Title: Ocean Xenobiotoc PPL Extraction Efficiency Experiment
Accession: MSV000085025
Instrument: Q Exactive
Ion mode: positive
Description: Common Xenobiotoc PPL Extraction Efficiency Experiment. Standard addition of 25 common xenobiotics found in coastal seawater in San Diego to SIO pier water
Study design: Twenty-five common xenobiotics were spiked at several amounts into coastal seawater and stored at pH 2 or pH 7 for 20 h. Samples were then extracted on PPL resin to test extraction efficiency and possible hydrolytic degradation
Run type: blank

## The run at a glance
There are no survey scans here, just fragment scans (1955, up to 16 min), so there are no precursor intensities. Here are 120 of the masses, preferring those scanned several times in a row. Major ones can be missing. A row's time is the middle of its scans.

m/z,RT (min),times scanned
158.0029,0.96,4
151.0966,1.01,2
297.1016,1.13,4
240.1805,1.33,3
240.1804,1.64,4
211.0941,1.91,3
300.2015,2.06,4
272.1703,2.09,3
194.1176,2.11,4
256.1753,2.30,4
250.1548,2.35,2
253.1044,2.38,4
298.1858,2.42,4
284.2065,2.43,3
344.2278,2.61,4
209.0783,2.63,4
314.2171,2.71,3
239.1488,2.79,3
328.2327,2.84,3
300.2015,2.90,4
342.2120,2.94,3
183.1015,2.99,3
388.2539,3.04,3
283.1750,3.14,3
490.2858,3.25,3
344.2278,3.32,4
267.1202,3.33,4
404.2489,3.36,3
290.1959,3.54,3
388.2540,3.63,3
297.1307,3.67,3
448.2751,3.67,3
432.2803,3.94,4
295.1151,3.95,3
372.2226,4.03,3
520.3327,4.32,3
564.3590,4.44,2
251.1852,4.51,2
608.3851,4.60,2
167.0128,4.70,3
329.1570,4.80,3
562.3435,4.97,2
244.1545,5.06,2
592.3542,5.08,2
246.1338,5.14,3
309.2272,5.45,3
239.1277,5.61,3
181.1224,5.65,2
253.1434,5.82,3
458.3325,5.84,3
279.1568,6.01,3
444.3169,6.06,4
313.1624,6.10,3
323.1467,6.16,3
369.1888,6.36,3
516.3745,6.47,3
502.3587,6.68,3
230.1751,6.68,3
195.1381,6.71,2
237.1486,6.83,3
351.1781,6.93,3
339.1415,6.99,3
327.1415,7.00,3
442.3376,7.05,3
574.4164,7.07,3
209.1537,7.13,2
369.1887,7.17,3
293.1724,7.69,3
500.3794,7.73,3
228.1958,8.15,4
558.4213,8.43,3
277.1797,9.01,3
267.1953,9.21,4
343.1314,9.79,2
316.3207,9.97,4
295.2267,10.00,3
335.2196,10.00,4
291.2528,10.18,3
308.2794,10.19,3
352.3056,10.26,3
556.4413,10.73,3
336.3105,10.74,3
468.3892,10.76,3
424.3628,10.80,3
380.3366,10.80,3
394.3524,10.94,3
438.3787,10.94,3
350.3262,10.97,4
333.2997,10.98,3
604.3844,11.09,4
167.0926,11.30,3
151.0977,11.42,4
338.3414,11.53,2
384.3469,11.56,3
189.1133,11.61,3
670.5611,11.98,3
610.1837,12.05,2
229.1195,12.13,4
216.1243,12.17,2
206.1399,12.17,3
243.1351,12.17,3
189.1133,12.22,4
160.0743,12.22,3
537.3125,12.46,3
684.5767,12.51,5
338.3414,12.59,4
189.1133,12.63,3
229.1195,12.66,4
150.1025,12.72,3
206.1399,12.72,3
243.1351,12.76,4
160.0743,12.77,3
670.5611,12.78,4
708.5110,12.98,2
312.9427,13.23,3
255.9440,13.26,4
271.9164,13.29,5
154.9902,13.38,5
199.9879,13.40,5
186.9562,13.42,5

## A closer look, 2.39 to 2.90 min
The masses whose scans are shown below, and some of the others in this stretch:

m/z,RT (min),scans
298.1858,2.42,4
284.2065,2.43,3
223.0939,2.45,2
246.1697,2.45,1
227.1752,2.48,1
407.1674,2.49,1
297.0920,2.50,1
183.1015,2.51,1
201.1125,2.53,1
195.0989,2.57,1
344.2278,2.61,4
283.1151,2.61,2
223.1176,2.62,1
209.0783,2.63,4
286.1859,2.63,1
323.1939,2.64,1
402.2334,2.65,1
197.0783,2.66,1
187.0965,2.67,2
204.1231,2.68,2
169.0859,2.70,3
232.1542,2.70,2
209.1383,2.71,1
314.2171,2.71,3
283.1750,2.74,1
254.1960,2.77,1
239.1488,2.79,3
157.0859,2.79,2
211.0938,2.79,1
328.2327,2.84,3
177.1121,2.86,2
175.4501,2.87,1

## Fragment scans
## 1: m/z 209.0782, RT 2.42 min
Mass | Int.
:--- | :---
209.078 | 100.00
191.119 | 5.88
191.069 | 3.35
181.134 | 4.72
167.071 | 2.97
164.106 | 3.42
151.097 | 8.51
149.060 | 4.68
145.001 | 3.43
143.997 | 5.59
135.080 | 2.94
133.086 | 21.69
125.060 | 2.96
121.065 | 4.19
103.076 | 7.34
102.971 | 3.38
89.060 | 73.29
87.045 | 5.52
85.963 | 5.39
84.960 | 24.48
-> Ion formula probably C9H14NaO4+. Estimated probability 0.53.
Assigned peaks:
- m/z 87.045 C4H7O2+
- m/z 89.060 C4H9O2+
- m/z 103.076 C5H11O2+
- m/z 121.065 C8H9O+
- m/z 125.060 C7H9O2+
- m/z 133.086 C6H13O3+
- m/z 135.080 C9H11O+
- m/z 149.060 C9H9O2+
- m/z 167.071 C9H11O3+
- m/z 191.069 C9H12NaO3+
- m/z 209.078 C9H14NaO4+ (precursor)

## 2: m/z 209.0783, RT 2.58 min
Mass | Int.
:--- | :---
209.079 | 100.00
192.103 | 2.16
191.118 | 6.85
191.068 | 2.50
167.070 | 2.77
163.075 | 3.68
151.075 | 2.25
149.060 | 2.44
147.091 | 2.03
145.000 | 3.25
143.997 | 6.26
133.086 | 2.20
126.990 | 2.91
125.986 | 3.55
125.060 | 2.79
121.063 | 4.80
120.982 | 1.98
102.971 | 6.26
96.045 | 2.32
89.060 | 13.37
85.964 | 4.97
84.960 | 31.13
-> Composition C9H14NaO4+; not identified further. Another ion of the same compound would help confirm this.

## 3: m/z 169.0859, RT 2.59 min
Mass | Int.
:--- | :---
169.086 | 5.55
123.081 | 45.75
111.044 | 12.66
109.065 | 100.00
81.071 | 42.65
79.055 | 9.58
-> Composition C9H13O3+; not identified further. Estimated probability 1.00.
Assigned peaks:
- m/z 79.055 C6H7+
- m/z 81.071 C6H9+
- m/z 109.065 C7H9O+
- m/z 111.044 C6H7O2+
- m/z 169.086 C9H13O3+ (precursor)

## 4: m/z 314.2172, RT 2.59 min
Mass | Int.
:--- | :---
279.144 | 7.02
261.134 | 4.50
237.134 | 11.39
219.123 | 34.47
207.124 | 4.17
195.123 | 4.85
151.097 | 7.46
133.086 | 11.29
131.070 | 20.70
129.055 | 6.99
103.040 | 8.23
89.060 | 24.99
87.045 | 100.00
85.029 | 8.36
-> Ion formula probably C13H32NO7+. The call may need more than this one scan. Estimated probability 0.68.
Candidates for C13H28O7 [M+NH4]+, with the chance of each:
- hexaethylene glycol monomethyl ether, COCCOCCOCCOCCOCCOCCO 0.21
- OCCCOCCOCCOCCOCCOCCO 0.04
- something else 0.75
Assigned peaks:
- m/z 85.029 C4H5O2+
- m/z 87.045 C4H7O2+
- m/z 89.060 C4H9O2+
- m/z 103.040 C4H7O3+
- m/z 129.055 C6H9O3+
- m/z 131.070 C6H11O3+
- m/z 133.086 C6H13O3+
- m/z 151.097 C6H15O4+
- m/z 195.123 C8H19O5+
- m/z 219.123 C10H19O5+
- m/z 237.134 C10H21O6+

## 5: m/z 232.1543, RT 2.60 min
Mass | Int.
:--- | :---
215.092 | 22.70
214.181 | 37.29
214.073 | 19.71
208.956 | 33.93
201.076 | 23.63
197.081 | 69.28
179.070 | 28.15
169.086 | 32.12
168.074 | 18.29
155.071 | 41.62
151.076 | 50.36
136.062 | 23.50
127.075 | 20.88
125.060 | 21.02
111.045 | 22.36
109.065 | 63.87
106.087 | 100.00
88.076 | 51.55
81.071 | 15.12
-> Composition C11H22NO4+; not identified further. Estimated probability 0.95.
Assigned peaks:
- m/z 81.071 C6H9+
- m/z 88.076 C4H10NO+
- m/z 106.087 C4H12NO2+
- m/z 109.065 C7H9O+
- m/z 111.045 C6H7O2+
- m/z 125.060 C7H9O2+
- m/z 127.075 C7H11O2+
- m/z 151.076 C9H11O2+
- m/z 155.071 C8H11O3+
- m/z 169.086 C9H13O3+

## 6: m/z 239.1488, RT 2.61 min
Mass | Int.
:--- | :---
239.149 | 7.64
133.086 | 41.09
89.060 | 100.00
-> Likely pentaethylene glycol, OCCOCCOCCOCCOCCO (C10H22O6, [M+H]+). Estimated probability 0.88.
Candidates for C10H22O6 [M+H]+, with the chance of each:
- pentaethylene glycol, OCCOCCOCCOCCOCCO 0.88
- something else 0.12
Assigned peaks:
- m/z 89.060 C4H9O2+ from *CCOCCO
- m/z 133.086 C6H13O3+ from *CCOCCOCCO
- m/z 239.149 C10H23O6+ (precursor)

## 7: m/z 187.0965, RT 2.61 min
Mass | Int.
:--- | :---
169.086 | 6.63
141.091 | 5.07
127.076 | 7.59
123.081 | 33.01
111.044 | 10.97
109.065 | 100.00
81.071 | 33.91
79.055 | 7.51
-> C9H15O4+; most likely C9H14O4 as [M+H]+. No structure assigned. Estimated probability 0.89.
Assigned peaks:
- m/z 79.055 C6H7+
- m/z 81.071 C6H9+
- m/z 109.065 C7H9O+
- m/z 111.044 C6H7O2+
- m/z 127.076 C7H11O2+
- m/z 141.091 C8H13O2+
- m/z 169.086 C9H13O3+

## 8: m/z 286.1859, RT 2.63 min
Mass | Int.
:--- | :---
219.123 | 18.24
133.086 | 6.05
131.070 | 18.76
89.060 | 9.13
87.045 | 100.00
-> C11H28NO7+; most likely C11H24O7 as [M+NH4]+. No structure assigned. Estimated probability 0.87.
Candidates for C11H24O7 [M+NH4]+, with the chance of each:
- COC(O)COCCOCCOCCOCCO 0.23
- something else 0.77
Assigned peaks:
- m/z 87.045 C4H7O2+
- m/z 89.060 C4H9O2+
- m/z 131.070 C6H11O3+
- m/z 133.086 C6H13O3+
- m/z 219.123 C10H19O5+

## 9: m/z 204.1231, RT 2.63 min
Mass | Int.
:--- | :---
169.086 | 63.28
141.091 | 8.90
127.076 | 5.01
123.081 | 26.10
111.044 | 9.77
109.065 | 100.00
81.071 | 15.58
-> Elutes with scan 7, and together they fit one molecule, C9H14O4, as [M+H]+ there and [M+NH4]+ here. So this ion is probably C9H18NO4+.
Assigned peaks:
- m/z 81.071 C6H9+
- m/z 109.065 C7H9O+
- m/z 111.044 C6H7O2+
- m/z 127.076 C7H11O2+
- m/z 141.091 C8H13O2+
- m/z 169.086 C9H13O3+

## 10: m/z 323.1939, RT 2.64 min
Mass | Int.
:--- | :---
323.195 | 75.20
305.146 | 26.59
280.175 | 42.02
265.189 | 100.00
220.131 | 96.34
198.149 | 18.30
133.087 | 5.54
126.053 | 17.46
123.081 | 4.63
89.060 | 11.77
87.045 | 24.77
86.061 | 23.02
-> Low-mass fragments fit 133.087 C6H13O3+, 89.060 C4H9O2+, 87.045 C4H7O2+, 86.061 C4H8NO+.

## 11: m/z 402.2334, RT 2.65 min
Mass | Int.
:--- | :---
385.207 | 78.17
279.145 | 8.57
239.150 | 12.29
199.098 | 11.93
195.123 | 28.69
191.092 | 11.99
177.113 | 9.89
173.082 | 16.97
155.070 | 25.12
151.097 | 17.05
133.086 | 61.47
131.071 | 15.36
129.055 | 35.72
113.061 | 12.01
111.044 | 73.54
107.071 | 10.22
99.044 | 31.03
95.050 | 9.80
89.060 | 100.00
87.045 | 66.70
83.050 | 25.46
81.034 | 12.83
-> C16H36NO10+; most likely C16H32O10 as [M+NH4]+. No structure assigned. Estimated probability 0.94.
Assigned peaks:
- m/z 81.034 C5H5O+
- m/z 83.050 C5H7O+
- m/z 87.045 C4H7O2+
- m/z 89.060 C4H9O2+
- m/z 95.050 C6H7O+
- m/z 99.044 C5H7O2+
- m/z 107.071 C4H11O3+
- m/z 111.044 C6H7O2+
- m/z 113.061 C6H9O2+
- m/z 129.055 C6H9O3+
- m/z 131.071 C6H11O3+
- m/z 133.086 C6H13O3+
- m/z 151.097 C6H15O4+
- m/z 155.070 C8H11O3+
- m/z 173.082 C8H13O4+
- m/z 177.113 C8H17O4+
- m/z 191.092 C8H15O5+
- m/z 195.123 C8H19O5+
- m/z 239.150 C10H23O6+
- m/z 385.207 C16H33O10+

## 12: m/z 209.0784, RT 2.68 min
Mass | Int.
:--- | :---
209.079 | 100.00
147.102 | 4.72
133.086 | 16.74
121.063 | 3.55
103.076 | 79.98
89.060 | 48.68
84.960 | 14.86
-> Comes out with scan 7, and the two masses fit one molecule, C9H14O4, as [M+H]+ there and [M+Na]+ here. That would make the ion C9H14NaO4+.
Assigned peaks:
- m/z 89.060 C4H9O2+
- m/z 103.076 C5H11O2+
- m/z 121.063 C6H10NaO+
- m/z 133.086 C6H13O3+
- m/z 209.079 C9H14NaO4+ (precursor)

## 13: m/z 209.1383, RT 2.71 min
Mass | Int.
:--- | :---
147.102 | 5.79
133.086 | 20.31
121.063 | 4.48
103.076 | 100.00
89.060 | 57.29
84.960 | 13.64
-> Likely COCCOCCOCCOCCO (C9H20O5, [M+H]+). Estimated probability 0.82. Likely class: Organooxygen compounds.
Candidates for C9H20O5 [M+H]+, with the chance of each:
- COCCOCCOCCOCCO 0.82
- something else 0.18
Assigned peaks:
- m/z 89.060 C4H9O2+
- m/z 103.076 C5H11O2+ from *CCOCCOC
- m/z 133.086 C6H13O3+
- m/z 147.102 C7H15O3+ from *CCOCCOCCOC

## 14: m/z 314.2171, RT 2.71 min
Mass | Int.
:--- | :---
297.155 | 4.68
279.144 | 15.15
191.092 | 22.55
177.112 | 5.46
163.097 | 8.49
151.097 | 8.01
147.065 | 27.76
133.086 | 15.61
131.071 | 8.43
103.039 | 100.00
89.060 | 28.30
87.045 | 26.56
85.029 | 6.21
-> Ion formula probably C13H32NO7+. Estimated probability 0.59.
Assigned peaks:
- m/z 85.029 C4H5O2+
- m/z 87.045 C4H7O2+
- m/z 89.060 C4H9O2+
- m/z 103.039 C4H7O3+
- m/z 131.071 C6H11O3+
- m/z 133.086 C6H13O3+
- m/z 147.065 C6H11O4+
- m/z 151.097 C6H15O4+
- m/z 163.097 C7H15O4+

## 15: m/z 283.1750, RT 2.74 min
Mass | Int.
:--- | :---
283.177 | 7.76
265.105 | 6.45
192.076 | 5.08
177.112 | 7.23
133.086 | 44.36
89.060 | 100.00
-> Hexaethylene glycol, C12H26O7, [M+H]+, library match (level 2). SMILES OCCOCCOCCOCCOCCOCCO.
Assigned peaks:
- m/z 89.060 C4H9O2+ from *CCOCCO
- m/z 133.086 C6H13O3+ from *CCOCCOCCO
- m/z 177.112 C8H17O4+ from *CCOCCOCCOCCO
- m/z 283.177 C12H27O7+ (precursor)

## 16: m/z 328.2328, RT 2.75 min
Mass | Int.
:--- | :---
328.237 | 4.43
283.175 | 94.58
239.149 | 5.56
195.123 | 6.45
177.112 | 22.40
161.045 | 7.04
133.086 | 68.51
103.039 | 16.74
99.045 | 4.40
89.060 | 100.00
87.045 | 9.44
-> [M+NH4]+ of C14H30O7; best candidate, uncertain: CCOCCOCCOCCOCCOCCOCCO. Estimated probability 0.62.
Candidates for C14H30O7 [M+NH4]+, with the chance of each:
- CCOCCOCCOCCOCCOCCOCCO 0.62
- something else 0.38
Assigned peaks:
- m/z 87.045 C4H7O2+
- m/z 89.060 C4H9O2+
- m/z 99.045 C5H7O2+
- m/z 103.039 C4H7O3+
- m/z 133.086 C6H13O3+
- m/z 161.045 C6H9O5+
- m/z 177.112 C8H17O4+
- m/z 195.123 C8H19O5+
- m/z 239.149 C10H23O6+
- m/z 283.175 C12H27O7+
- m/z 328.237 C14H34NO7+ (precursor)

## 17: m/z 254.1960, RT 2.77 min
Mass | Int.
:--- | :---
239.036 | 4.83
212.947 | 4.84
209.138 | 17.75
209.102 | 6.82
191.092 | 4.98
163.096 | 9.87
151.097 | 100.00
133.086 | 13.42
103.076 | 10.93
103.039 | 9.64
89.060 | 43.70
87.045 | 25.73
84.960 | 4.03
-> Ion formula probably C11H28NO5+. Estimated probability 0.69.
Assigned peaks:
- m/z 87.045 C4H7O2+
- m/z 89.060 C4H9O2+
- m/z 103.039 C4H7O3+
- m/z 103.076 C5H11O2+
- m/z 133.086 C6H13O3+
- m/z 151.097 C6H15O4+

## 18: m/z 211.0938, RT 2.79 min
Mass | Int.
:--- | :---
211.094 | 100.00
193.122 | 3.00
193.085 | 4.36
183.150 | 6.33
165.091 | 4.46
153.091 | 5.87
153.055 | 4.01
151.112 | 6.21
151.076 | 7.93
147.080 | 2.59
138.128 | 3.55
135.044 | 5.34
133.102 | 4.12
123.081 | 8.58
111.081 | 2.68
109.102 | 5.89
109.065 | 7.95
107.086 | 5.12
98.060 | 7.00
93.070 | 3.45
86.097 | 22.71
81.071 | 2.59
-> Low-mass fragments fit 111.081 C7H11O+, 109.102 C8H13+, 81.071 C6H9+.

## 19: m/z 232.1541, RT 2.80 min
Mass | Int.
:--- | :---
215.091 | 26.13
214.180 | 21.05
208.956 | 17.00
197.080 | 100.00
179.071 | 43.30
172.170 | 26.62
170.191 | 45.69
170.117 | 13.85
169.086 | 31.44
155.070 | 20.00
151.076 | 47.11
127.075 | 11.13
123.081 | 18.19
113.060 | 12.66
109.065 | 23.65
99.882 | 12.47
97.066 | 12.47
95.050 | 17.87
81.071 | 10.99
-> Ion formula probably C11H22NO4+.

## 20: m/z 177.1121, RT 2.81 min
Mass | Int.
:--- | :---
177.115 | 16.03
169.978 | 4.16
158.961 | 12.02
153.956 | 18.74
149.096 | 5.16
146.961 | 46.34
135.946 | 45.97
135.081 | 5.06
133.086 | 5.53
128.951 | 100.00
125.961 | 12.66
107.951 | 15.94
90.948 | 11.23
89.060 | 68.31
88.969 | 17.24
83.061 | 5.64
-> Composition C8H17O4+; not identified further. Some main peaks are unassigned, so the spectrum may be mixed.

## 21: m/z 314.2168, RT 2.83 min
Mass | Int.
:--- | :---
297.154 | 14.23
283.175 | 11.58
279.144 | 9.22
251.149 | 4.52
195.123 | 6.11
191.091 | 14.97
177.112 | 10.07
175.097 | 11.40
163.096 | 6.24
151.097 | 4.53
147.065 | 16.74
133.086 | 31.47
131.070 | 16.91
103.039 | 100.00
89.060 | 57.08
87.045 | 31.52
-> Ion formula probably C13H32NO7+. Estimated probability 0.59.
Assigned peaks:
- m/z 87.045 C4H7O2+
- m/z 89.060 C4H9O2+
- m/z 103.039 C4H7O3+
- m/z 131.070 C6H11O3+
- m/z 133.086 C6H13O3+
- m/z 147.065 C6H11O4+
- m/z 151.097 C6H15O4+
- m/z 163.096 C7H15O4+
- m/z 195.123 C8H19O5+
- m/z 251.149 C11H23O6+
- m/z 283.175 C12H27O7+

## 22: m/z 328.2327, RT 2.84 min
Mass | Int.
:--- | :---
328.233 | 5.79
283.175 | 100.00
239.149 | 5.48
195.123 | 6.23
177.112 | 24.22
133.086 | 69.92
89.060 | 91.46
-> [M+NH4]+ of C14H30O7; best candidate, uncertain: CCOCCOCCOCCOCCOCCOCCO. Estimated probability 0.63. Likely class: Organooxygen compounds.
Candidates for C14H30O7 [M+NH4]+, with the chance of each:
- CCOCCOCCOCCOCCOCCOCCO 0.63
- something else 0.37
Assigned peaks:
- m/z 89.060 C4H9O2+
- m/z 133.086 C6H13O3+
- m/z 177.112 C8H17O4+
- m/z 195.123 C8H19O5+
- m/z 239.149 C10H23O6+
- m/z 283.175 C12H27O7+
- m/z 328.233 C14H34NO7+ (precursor)

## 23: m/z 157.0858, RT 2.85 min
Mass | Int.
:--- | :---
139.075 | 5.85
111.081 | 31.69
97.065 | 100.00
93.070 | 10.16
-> Composition C8H13O3+; not identified further. Estimated probability 1.00. Likely class: Lactones.
Assigned peaks:
- m/z 93.070 C7H9+
- m/z 97.065 C6H9O+
- m/z 111.081 C7H11O+
- m/z 139.075 C8H11O2+

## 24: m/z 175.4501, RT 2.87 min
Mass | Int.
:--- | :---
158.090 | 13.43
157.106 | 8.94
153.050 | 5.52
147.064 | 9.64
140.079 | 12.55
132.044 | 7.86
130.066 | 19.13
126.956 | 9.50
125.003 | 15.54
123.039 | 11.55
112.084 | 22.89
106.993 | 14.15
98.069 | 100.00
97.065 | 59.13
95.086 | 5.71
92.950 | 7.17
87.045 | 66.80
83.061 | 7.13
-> Unassigned.

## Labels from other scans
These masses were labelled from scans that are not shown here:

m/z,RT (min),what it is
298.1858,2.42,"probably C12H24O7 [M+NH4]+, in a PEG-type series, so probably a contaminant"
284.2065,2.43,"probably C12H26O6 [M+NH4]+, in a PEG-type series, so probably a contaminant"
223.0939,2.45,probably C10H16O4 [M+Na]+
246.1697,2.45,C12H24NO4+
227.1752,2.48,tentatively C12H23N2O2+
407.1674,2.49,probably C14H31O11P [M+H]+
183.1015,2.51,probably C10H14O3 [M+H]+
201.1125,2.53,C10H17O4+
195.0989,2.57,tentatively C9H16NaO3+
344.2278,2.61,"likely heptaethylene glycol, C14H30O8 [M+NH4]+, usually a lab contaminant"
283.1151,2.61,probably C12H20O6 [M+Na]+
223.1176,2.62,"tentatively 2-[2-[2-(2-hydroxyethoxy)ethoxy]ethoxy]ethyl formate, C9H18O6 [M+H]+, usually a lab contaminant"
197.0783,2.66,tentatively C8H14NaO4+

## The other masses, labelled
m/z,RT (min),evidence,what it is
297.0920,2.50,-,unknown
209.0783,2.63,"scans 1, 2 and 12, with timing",probably [M+Na]+ of the molecule that gives 187.0965 (C9H14O4)
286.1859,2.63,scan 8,"probably C11H24O7 [M+NH4]+, in a PEG-type series, so probably a contaminant"
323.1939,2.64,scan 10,unknown
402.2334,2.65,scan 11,probably C16H32O10 [M+NH4]+
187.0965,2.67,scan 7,probably C9H14O4 [M+H]+
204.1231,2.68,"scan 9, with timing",probably [M+NH4]+ of the molecule that gives 187.0965 (C9H14O4)
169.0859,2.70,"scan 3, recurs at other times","C9H13O3+ (perhaps background, or a peak's tail)"
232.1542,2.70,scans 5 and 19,C11H22NO4+
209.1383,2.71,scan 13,"likely COCCOCCOCCOCCO, C9H20O5 [M+H]+, usually a lab contaminant"
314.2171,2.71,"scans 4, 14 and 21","tentatively C13H32NO7+, in a PEG-type series, so probably a contaminant"
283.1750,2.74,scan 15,"putatively Hexaethylene glycol, C12H26O7 [M+H]+, usually a lab contaminant"
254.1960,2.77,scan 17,tentatively C11H28NO5+
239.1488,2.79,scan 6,"likely pentaethylene glycol, C10H22O6 [M+H]+, usually a lab contaminant"
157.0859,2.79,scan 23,C8H13O3+
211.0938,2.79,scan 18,unknown
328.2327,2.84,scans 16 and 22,"tentatively CCOCCOCCOCCOCCOCCOCCO, C14H30O7 [M+NH4]+, usually a lab contaminant"
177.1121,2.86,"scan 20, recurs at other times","probably C8H17O4+ (the spectrum may be mixed) (perhaps background, or a peak's tail)"
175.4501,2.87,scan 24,unknown

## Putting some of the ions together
- At 2.67 min, 3 masses probably come from one molecule, C9H14O4: 187.0965 [M+H]+, 209.0783 [M+Na]+ and 204.1231 [M+NH4]+.